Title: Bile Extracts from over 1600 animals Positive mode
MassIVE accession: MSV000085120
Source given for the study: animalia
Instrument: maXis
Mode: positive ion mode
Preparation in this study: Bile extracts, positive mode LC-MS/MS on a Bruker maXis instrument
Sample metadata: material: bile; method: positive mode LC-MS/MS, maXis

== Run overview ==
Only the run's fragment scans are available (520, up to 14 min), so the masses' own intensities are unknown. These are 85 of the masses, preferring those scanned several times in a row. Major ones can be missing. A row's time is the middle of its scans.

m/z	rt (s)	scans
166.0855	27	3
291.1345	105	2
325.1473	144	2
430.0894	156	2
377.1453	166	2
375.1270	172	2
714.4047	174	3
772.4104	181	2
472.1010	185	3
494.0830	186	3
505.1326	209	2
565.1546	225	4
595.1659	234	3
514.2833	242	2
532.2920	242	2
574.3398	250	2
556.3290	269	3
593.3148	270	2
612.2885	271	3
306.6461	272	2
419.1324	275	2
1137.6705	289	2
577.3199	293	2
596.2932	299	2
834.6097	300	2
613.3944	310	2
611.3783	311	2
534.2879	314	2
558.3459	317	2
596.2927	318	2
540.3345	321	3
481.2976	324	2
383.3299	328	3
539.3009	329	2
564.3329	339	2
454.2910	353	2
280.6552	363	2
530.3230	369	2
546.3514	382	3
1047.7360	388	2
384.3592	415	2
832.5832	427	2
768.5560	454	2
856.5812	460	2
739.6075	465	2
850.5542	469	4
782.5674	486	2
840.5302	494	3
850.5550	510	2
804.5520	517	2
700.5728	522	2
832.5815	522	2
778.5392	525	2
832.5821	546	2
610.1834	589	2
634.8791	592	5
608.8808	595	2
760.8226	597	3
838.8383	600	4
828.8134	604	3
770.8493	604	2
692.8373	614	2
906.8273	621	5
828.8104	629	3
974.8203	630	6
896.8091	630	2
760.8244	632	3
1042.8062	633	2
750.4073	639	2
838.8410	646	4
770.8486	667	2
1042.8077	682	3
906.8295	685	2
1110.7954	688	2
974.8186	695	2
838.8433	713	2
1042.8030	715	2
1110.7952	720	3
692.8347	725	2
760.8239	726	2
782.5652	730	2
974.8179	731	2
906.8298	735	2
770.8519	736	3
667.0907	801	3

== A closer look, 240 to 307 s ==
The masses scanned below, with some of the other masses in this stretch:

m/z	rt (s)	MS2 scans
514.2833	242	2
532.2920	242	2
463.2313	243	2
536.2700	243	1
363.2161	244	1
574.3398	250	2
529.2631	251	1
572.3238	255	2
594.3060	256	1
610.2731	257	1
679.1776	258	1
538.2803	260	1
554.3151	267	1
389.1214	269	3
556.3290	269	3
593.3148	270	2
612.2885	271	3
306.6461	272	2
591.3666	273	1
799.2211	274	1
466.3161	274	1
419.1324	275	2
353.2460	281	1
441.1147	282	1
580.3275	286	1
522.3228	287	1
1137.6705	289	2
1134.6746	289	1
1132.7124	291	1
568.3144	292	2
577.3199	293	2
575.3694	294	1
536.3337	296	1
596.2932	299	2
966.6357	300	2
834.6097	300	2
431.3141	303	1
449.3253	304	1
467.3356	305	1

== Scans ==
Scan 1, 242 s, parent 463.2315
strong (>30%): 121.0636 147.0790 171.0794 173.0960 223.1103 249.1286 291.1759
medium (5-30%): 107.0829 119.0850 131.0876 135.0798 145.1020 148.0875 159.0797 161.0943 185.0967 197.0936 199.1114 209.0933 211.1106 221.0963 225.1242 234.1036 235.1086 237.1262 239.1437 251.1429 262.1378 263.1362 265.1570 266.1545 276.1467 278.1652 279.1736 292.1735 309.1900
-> Composition C25H35O8+; not identified further. Class: Steroids and steroid derivatives.
Fragment ions: 309.1900 C14H29O7+ | 279.1736 C20H23O+ | 278.1652 C20H22O+• | 265.1570 C19H21O+ | 251.1429 C18H19O+ | 239.1437 C17H19O+ | 237.1262 C17H17O+ | 223.1103 C16H15O+ | 221.0963 C16H13O+ | 211.1106 C15H15O+ | 199.1114 C14H15O+ | 173.0960 C12H13O+ | 171.0794 C12H11O+ | 159.0797 C11H11O+ | 148.0875 C10H12O+• | 147.0790 C10H11O+ | 135.0798 C9H11O+ | 121.0636 C8H9O+ | 119.0850 C9H11+

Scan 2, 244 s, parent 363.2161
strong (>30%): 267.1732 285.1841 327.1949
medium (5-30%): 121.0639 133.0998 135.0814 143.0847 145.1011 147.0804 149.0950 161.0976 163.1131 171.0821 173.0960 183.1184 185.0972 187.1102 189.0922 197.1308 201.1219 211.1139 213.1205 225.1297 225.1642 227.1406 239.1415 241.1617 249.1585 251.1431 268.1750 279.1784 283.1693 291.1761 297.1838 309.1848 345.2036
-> Ion C21H31O5+, likely [M+H]+ of C21H30O5; structure open. Class: Steroids and steroid derivatives.
Candidates for C21H30O5 [M+H]+, with the chance of each: CC12CCC(=O)C=C1CCC1C2C(=O)CC2(C)C1CCC2(O)C(O)CO (27%) | CC(=O)C1(O)CCC2C3CC(O)C4=CC(=O)CCC4(C)C3C(O)CC21C (11%) | CC12CC(=O)C3C(CCC4=CC(=O)CC(O)C43C)C1CCC2C(O)CO (7%) | CC12CCC(=O)C=C1C(O)CC1C2C(=O)CC2(C)C(C(O)CO)CCC12 (7%) | CC12CCC(=O)C=C1CCC1C2C(=O)CC2(C)C(C(O)CO)CCC12O (6%) | other (42%)
Fragment ions: 345.2036 C21H29O4+ | 327.1949 C21H27O3+ | 309.1848 C21H25O2+ | 297.1838 C20H25O2+ | 285.1841 C19H25O2+ | 283.1693 C19H23O2+ | 267.1732 C19H23O+ | 251.1431 C18H19O+ | 225.1642 C17H21+ | 197.1308 C15H17+ | 187.1102 C13H15O+ | 173.0960 C12H13O+ | 149.0950 C10H13O+ | 147.0804 C10H11O+ | 145.1011 C11H13+ | 143.0847 C11H11+ | 133.0998 C10H13+ | 121.0639 C8H9O+

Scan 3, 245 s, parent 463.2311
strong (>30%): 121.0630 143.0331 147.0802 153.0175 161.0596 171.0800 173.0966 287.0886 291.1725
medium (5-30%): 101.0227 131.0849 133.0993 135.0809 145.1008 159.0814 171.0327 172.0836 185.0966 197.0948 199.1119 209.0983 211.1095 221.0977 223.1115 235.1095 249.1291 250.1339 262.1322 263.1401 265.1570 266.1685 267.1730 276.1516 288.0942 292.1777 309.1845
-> Ion C25H35O8+, likely [M+H]+ of C25H34O8; structure open. Class: Steroids and steroid derivatives.
Candidates for C25H34O8 [M+H]+, with the chance of each: CC12C=CC(=O)C=C1CCC1C2C(O)CC2(C)C1CCC2(O)C(O)COC(=O)CCC(=O)O (in silico) (18%) | CC1CC2C(C(O)CC3(C)C2CCC3(O)C(=O)COOCCC(=O)O)C2(C)C=CC(=O)C=C12 (3%) | other (79%)
Fragment ions: 309.1845 C21H25O2+ | 287.0886 C16H15O5+ | 267.1730 C19H23O+ | 265.1570 C19H21O+ | 235.1095 C17H15O+ | 223.1115 C16H15O+ | 211.1095 C15H15O+ | 199.1119 C14H15O+ | 197.0948 C14H13O+ | 185.0966 C13H13O+ | 171.0800 C12H11O+ | 161.0596 C10H9O2+ | 153.0175 C7H5O4+ | 147.0802 C10H11O+ | 145.1008 C11H13+ | 143.0331 C6H7O4+ | 135.0809 C9H11O+ | 131.0849 C10H11+ | 101.0227 C4H5O3+

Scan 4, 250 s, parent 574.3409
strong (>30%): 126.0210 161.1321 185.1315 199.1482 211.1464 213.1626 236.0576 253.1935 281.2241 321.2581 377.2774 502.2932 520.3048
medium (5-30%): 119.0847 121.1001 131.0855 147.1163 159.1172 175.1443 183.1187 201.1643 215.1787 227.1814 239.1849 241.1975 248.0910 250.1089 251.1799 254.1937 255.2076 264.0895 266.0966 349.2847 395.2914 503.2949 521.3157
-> [M+H]+ of C29H51NO8S; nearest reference CC(CCC(O)C(C)C(=O)NCCS(=O)(=O)O)C1CCC2C3C(O)CC4CC(O)CCC4(C)C3CC(O)C12C, or a close isomer.
Fragment ions: 502.2932 C26H46O7S+• | 395.2914 C27H39O2+ | 321.2581 C21H37S+ | 281.2241 C21H29+ | 264.0895 C10H18NO5S+ | 254.1937 C15H28NS+ | 253.1935 C19H25+ | 250.1089 C10H20NO4S+ | 248.0910 C13H14NO4+ | 241.1975 C15H29S+ | 236.0576 C8H14NO5S+ | 227.1814 C14H27S+ | 215.1787 C16H23+ | 213.1626 C16H21+ | 211.1464 C16H19+ | 201.1643 C15H21+ | 199.1482 C15H19+ | 185.1315 C14H17+ | 161.1321 C12H17+ | 159.1172 C12H15+ | 147.1163 C11H15+ | 126.0210 C2H8NO3S+

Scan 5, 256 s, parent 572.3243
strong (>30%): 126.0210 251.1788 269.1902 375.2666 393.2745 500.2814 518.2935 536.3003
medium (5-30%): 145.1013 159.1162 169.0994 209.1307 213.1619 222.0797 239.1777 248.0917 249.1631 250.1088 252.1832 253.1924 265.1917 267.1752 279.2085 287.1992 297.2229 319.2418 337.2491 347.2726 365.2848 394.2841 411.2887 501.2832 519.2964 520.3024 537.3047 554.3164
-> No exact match. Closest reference: a known compound, CC(CCC(O)C(C)C(=O)NCCS(=O)(=O)O)C1CCC2C3C(O)CC4CC(O)CCC4(C)C3CC(O)C12C ([M+H]+ 574.3408), shifted by -2.0157 (-H2). (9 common, 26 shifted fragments) Ion C29H50NO8S+, neutral C29H49NO8S. The scaffold is a hypothesis.
Fragment ions: 536.3003 C29H46NO6S+ | 518.2935 C29H44NO5S+ | 500.2814 C29H42NO4S+ | 394.2841 C27H38O2+• | 375.2666 C27H35O+ | 347.2726 C26H35+ | 279.2085 C21H27+ | 267.1752 C16H27OS+ | 253.1924 C19H25+ | 251.1788 C19H23+ | 250.1088 C10H20NO4S+ | 248.0917 C13H14NO4+ | 239.1777 C18H23+ | 213.1619 C16H21+ | 209.1307 C16H17+ | 169.0994 C13H13+ | 159.1162 C12H15+ | 145.1013 C11H13+ | 126.0210 C2H8NO3S+

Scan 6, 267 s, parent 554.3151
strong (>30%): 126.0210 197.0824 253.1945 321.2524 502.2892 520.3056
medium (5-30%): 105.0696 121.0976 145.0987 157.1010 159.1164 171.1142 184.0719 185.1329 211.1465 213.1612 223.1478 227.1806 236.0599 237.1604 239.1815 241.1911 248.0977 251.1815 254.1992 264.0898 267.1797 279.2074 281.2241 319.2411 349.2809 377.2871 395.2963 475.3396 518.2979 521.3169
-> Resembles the [M+H-H2O]+ spectrum of a known compound (CC(CCC(O)C(C)C(=O)NCCS(=O)(=O)O)C1CCC2C3C(O)CC4CC(O)CCC4(C)C3CC(O)C12C, m/z 556.3303); the precursor differs by -H2. 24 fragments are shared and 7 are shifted. Ion formula C29H48NO7S+. The scaffold is a hypothesis.
Fragment ions: 281.2241 C21H29+ | 264.0898 C10H18NO5S+ | 253.1945 C19H25+ | 251.1815 C16H27S+ | 239.1815 C15H27S+ | 227.1806 C14H27S+ | 223.1478 C17H19+ | 211.1465 C16H19+ | 185.1329 C14H17+ | 159.1164 C12H15+ | 157.1010 C12H13+ | 126.0210 C2H8NO3S+

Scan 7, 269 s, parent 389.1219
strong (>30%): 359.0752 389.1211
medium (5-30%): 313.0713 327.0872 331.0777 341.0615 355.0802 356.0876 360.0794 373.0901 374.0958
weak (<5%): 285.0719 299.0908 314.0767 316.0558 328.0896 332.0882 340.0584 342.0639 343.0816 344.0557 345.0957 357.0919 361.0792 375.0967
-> [M+H]+ of C20H20O8: Artemetin, COc1ccc(-c2oc3cc(OC)c(OC)c(O)c3c(=O)c2OC)cc1OC, or an isomer much like it.
Candidates for C20H20O8 [M+H]+, with the chance of each: Artemetin, COc1ccc(-c2oc3cc(OC)c(OC)c(O)c3c(=O)c2OC)cc1OC (12%) | other (88%)
Fragment ions: 389.1211 precursor | 374.0958 C19H18O8+• | 373.0901 C19H17O8+ | 359.0752 C18H15O8+ | 356.0876 C19H16O7+• | 355.0802 C19H15O7+ | 345.0957 C18H17O7+ | 343.0816 C18H15O7+ | 313.0713 C17H13O6+

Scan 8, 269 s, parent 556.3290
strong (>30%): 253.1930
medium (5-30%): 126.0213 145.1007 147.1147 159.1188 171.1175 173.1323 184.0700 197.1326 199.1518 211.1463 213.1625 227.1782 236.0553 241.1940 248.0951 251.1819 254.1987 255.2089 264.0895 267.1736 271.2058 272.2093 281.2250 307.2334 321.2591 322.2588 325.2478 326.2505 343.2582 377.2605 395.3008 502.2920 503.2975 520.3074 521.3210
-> Composition C29H50NO7S+; not identified further. Class: Steroids and steroid derivatives.
Fragment ions: 520.3074 C29H46NO5S+ | 502.2920 C26H46O7S+• | 326.2505 C19H36NOS+ | 322.2588 C16H36NO5+ | 321.2591 C21H37S+ | 281.2250 C21H29+ | 271.2058 C19H27O+ | 267.1736 C19H23O+ | 264.0895 C10H18NO5S+ | 255.2089 C19H27+ | 253.1930 C19H25+ | 251.1819 C16H27S+ | 248.0951 C10H18NO4S+ | 241.1940 C18H25+ | 236.0553 C11H10NO5+ | 227.1782 C17H23+ | 213.1625 C16H21+ | 211.1463 C16H19+ | 199.1518 C12H23S+ | 197.1326 C15H17+ | 173.1323 C13H17+ | 159.1188 C9H19S+ | 145.1007 C11H13+ | 126.0213 C2H8NO3S+

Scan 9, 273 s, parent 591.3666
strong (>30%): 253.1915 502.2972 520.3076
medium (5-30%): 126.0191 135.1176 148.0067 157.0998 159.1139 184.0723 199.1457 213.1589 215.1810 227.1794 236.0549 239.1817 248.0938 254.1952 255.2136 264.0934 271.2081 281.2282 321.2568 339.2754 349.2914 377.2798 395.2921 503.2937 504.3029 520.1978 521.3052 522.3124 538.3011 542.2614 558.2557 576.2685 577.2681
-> [M+NH4]+ of C29H51NO8S; best candidate, uncertain: CC(CCC(O)C(C)C(=O)NCCS(=O)(=O)O)C1CCC2C3C(O)CC4CC(O)CCC4(C)C3CC(O)C12C. Class: Steroids and steroid derivatives.
Candidates for C29H51NO8S [M+NH4]+, with the chance of each: CC(CCC(O)C(C)C(=O)NCCS(=O)(=O)O)C1CCC2C3C(O)CC4CC(O)CCC4(C)C3CC(O)C12C (56%) | other (44%)
Fragment ions: 521.3052 C28H45N2O5S+ | 520.3076 C29H46NO5S+ | 503.2937 C28H43N2O4S+ | 502.2972 C29H44NO4S+ | 281.2282 C18H33S+ | 271.2081 C16H31OS+ | 255.2136 C16H31S+ | 253.1915 C14H25N2O2+ | 248.0938 C10H18NO4S+ | 239.1817 C15H27S+ | 236.0549 C11H10NO5+ | 227.1794 C17H23+ | 215.1810 C13H27S+ | 213.1589 C11H21N2O2+ | 157.0998 C12H13+ | 148.0067 C4H6NO3S+ | 126.0191 C5H4NO3+

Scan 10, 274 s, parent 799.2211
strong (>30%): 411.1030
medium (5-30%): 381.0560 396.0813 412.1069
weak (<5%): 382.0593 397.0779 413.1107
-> Composition C40H40NaO16+; not identified further. Class: Flavonoids.
Fragment ions: 411.1030 C20H20NaO8+ | 381.0560 C18H14NaO8+

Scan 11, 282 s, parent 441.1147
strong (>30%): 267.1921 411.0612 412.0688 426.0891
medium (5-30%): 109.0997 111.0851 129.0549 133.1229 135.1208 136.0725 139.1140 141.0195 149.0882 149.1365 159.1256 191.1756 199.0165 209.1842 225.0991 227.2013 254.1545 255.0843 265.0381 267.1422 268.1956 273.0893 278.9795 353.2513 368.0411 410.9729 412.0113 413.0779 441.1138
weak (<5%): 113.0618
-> Ion formula probably C21H22NaO9+. Much of the strong signal is not assigned to this ion.

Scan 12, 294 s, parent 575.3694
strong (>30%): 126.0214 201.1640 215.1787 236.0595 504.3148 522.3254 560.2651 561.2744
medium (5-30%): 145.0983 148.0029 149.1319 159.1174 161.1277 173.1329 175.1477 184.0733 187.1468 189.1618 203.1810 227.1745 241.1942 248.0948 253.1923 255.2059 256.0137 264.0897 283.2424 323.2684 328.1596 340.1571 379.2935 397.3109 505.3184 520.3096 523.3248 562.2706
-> Ion C29H55N2O7S+, likely [M+NH4]+ of C29H51NO7S; structure open. Class: Steroids and steroid derivatives.
Candidates for C29H51NO7S [M+NH4]+, with the chance of each: CC(CCC(O)C(C)C(=O)NCCS(=O)(=O)O)C1CCC2C3C(O)CC4CC(O)CCC4(C)C3CCC12C (in silico) (17%) | other (83%)
Fragment ions: 522.3254 C29H48NO5S+ | 504.3148 C29H46NO4S+ | 379.2935 C22H39N2O3+ | 323.2684 C19H35N2O2+ | 264.0897 C10H18NO5S+ | 255.2059 C14H27N2O2+ | 248.0948 C10H18NO4S+ | 241.1942 C18H25+ | 236.0595 C11H12N2O2S+• | 227.1745 C12H23N2O2+ | 215.1787 C16H23+ | 203.1810 C12H27S+ | 201.1640 C15H21+ | 189.1618 C14H21+ | 187.1468 C14H19+ | 175.1477 C13H19+ | 173.1329 C13H17+ | 161.1277 C7H17N2O2+ | 149.1319 C11H17+ | 126.0214 C2H8NO3S+

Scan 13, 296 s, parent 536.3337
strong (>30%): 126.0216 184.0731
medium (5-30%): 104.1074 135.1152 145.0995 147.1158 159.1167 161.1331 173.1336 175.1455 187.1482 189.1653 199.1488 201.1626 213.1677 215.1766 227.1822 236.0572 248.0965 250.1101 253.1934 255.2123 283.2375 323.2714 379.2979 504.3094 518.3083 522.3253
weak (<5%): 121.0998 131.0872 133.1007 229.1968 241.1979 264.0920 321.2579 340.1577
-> Ion C26H51NO8P+, likely [M+H]+ of C26H50NO8P; structure open. Class: Glycerophospholipids. A better scan would help confirm this.
Fragment ions: 504.3094 C25H47NO7P+ | 321.2579 C24H33+ | 201.1626 C15H21+ | 187.1482 C14H19+ | 184.0731 C5H15NO4P+ | 159.1167 C12H15+ | 147.1158 C11H15+ | 133.1007 C10H13+ | 121.0998 C9H13+ | 104.1074 C5H14NO+

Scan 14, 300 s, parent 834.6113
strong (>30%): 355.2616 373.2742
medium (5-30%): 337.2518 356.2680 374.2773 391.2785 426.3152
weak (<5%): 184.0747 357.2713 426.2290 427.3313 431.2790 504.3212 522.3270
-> Composition C48H84NO10+; not identified further. Class: Steroids and steroid derivatives.
Fragment ions: 426.3152 C31H40N+ | 373.2742 C24H37O3+ | 356.2680 C24H36O2+• | 355.2616 C24H35O2+ | 337.2518 C24H33O+

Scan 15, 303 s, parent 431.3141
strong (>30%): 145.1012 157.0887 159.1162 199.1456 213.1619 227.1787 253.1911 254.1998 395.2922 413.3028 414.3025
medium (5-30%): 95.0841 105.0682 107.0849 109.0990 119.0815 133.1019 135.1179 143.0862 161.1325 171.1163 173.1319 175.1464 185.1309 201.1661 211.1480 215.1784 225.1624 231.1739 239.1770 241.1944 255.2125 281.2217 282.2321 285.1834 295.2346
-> [M+H-2H2O]+ of C27H46O6; probably CC(CCCC(CO)C(=O)O)C1CCC2C3C(O)CC4CC(O)CCC4(C)C3CC(O)C12C or a near isomer. Class: Steroids and steroid derivatives.
Fragment ions: 413.3028 C27H41O3+ | 395.2922 C27H39O2+ | 285.1834 C19H25O2+ | 282.2321 C21H30+• | 241.1944 C18H25+ | 239.1770 C18H23+ | 231.1739 C16H23O+ | 227.1787 C17H23+ | 225.1624 C17H21+ | 215.1784 C16H23+ | 213.1619 C16H21+ | 211.1480 C16H19+ | 185.1309 C14H17+ | 175.1464 C13H19+ | 173.1319 C13H17+ | 171.1163 C13H15+ | 161.1325 C12H17+ | 159.1162 C12H15+ | 145.1012 C11H13+ | 107.0849 C8H11+ | 95.0841 C7H11+

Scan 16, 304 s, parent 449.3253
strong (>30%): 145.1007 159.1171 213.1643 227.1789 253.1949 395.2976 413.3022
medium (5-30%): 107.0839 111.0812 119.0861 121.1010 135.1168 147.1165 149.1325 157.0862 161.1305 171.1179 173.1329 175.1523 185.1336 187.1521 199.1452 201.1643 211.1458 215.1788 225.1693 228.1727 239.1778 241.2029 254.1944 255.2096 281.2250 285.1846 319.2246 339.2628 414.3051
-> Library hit: Varanic acid; C27H46O6; [M+H-H2O]+; CC(CCC(O)C(C)C(=O)O)C1CCC2C3C(O)CC4CC(O)CCC4(C)C3CC(O)C12C. Compound class: Steroids and steroid derivatives.
Fragment ions: 413.3022 C27H41O3+ | 255.2096 C19H27+ | 239.1778 C18H23+ | 227.1789 C17H23+ | 215.1788 C16H23+ | 213.1643 C16H21+ | 201.1643 C15H21+ | 173.1329 C13H17+ | 159.1171 C12H15+ | 157.0862 C8H13O3+ | 149.1325 C11H17+ | 147.1165 C11H15+ | 145.1007 C11H13+ | 135.1168 C10H15+ | 121.1010 C9H13+ | 119.0861 C9H11+

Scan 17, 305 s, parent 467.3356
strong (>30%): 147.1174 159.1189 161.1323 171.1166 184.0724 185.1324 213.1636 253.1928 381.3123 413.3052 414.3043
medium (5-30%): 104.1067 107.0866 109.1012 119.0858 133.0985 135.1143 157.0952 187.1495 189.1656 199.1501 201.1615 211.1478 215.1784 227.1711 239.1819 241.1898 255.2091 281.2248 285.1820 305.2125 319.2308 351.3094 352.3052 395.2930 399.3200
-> Comes out with scan 16, and the two masses fit one molecule, C27H46O6, as [M+H-H2O]+ there and [M+H]+ here. From this scan alone: Neutral losses: 3 H2O to 413.3052. Low-mass fragments fit 171.1166 C13H15+, 161.1323 C12H17+, 119.0858 C9H11+, 109.1012 C8H13+, 104.1067 C5H14NO+.

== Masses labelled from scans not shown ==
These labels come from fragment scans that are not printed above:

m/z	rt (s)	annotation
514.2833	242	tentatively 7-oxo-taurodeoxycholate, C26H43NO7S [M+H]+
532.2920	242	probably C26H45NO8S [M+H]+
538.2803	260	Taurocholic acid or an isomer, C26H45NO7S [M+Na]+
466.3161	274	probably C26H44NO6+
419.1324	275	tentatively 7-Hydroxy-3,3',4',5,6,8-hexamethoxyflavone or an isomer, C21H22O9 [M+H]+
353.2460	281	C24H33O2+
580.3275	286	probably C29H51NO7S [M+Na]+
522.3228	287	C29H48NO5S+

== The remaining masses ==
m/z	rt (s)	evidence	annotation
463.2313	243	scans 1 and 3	probably C25H34O8 [M+H]+
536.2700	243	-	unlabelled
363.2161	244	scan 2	probably C21H30O5 [M+H]+
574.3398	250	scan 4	tentatively CC(CCC(O)C(C)C(=O)NCCS(=O)(=O)O)C1CCC2C3C(O)CC4CC(O)CCC4(C)C3CC(O)C12C or an isomer, C29H51NO8S [M+H]+
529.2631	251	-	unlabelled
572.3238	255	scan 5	probably C29H49NO8S [M+H]+
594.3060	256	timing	probably [M+Na]+ of the molecule that gives 572.3238 (C29H49NO8S)
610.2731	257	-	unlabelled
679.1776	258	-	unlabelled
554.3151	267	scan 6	C29H48NO7S+
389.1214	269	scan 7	Artemetin or an isomer, C20H20O8 [M+H]+
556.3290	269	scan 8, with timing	probably [M+H-H2O]+ of the molecule that gives 591.3666 (C29H51NO8S)
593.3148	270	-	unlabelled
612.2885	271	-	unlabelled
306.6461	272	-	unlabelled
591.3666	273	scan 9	tentatively CC(CCC(O)C(C)C(=O)NCCS(=O)(=O)O)C1CCC2C3C(O)CC4CC(O)CCC4(C)C3CC(O)C12C, C29H51NO8S [M+NH4]+
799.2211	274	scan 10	C40H40NaO16+
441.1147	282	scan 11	tentatively C21H22NaO9+ (the spectrum may be mixed)
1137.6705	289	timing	probably [2M+Na]+ of the molecule that gives 580.3275 (C29H51NO7S)
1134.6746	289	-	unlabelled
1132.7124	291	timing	probably [2M+NH4]+ of the molecule that gives 575.3694 (C29H51NO7S)
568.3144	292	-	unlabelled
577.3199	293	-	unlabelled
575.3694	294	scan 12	probably C29H51NO7S [M+NH4]+
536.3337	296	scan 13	probably C26H50NO8P [M+H]+
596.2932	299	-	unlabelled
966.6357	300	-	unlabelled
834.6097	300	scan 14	C48H84NO10+
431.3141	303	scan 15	likely CC(CCCC(CO)C(=O)O)C1CCC2C3C(O)CC4CC(O)CCC4(C)C3CC(O)C12C or an isomer, C27H46O6 [M+H-2H2O]+
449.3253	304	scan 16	putatively Varanic acid, C27H46O6 [M+H-H2O]+
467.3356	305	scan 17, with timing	probably [M+H]+ of the molecule that gives 449.3253 (putatively Varanic acid)

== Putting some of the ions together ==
- At 255 s, 2 masses probably come from one molecule, C29H49NO8S: 572.3238 [M+H]+ and 594.3060 [M+Na]+.
- At 273 s, 2 masses probably come from one molecule, tentatively CC(CCC(O)C(C)C(=O)NCCS(=O)(=O)O)C1CCC2C3C(O)CC4CC(O)CCC4(C)C3CC(O)C12C (C29H51NO8S): 591.3666 [M+NH4]+ and 556.3290 [M+H-H2O]+.
- At 286 s, 2 masses probably come from one molecule, C29H51NO7S: 580.3275 [M+Na]+ and 1137.6705 [2M+Na]+.
- At 294 s, 2 masses probably come from one molecule, C29H51NO7S: 575.3694 [M+NH4]+ and 1132.7124 [2M+NH4]+.
- At 304 s, 2 masses probably come from one molecule, putatively Varanic acid (C27H46O6): 449.3253 [M+H-H2O]+ and 467.3356 [M+H]+.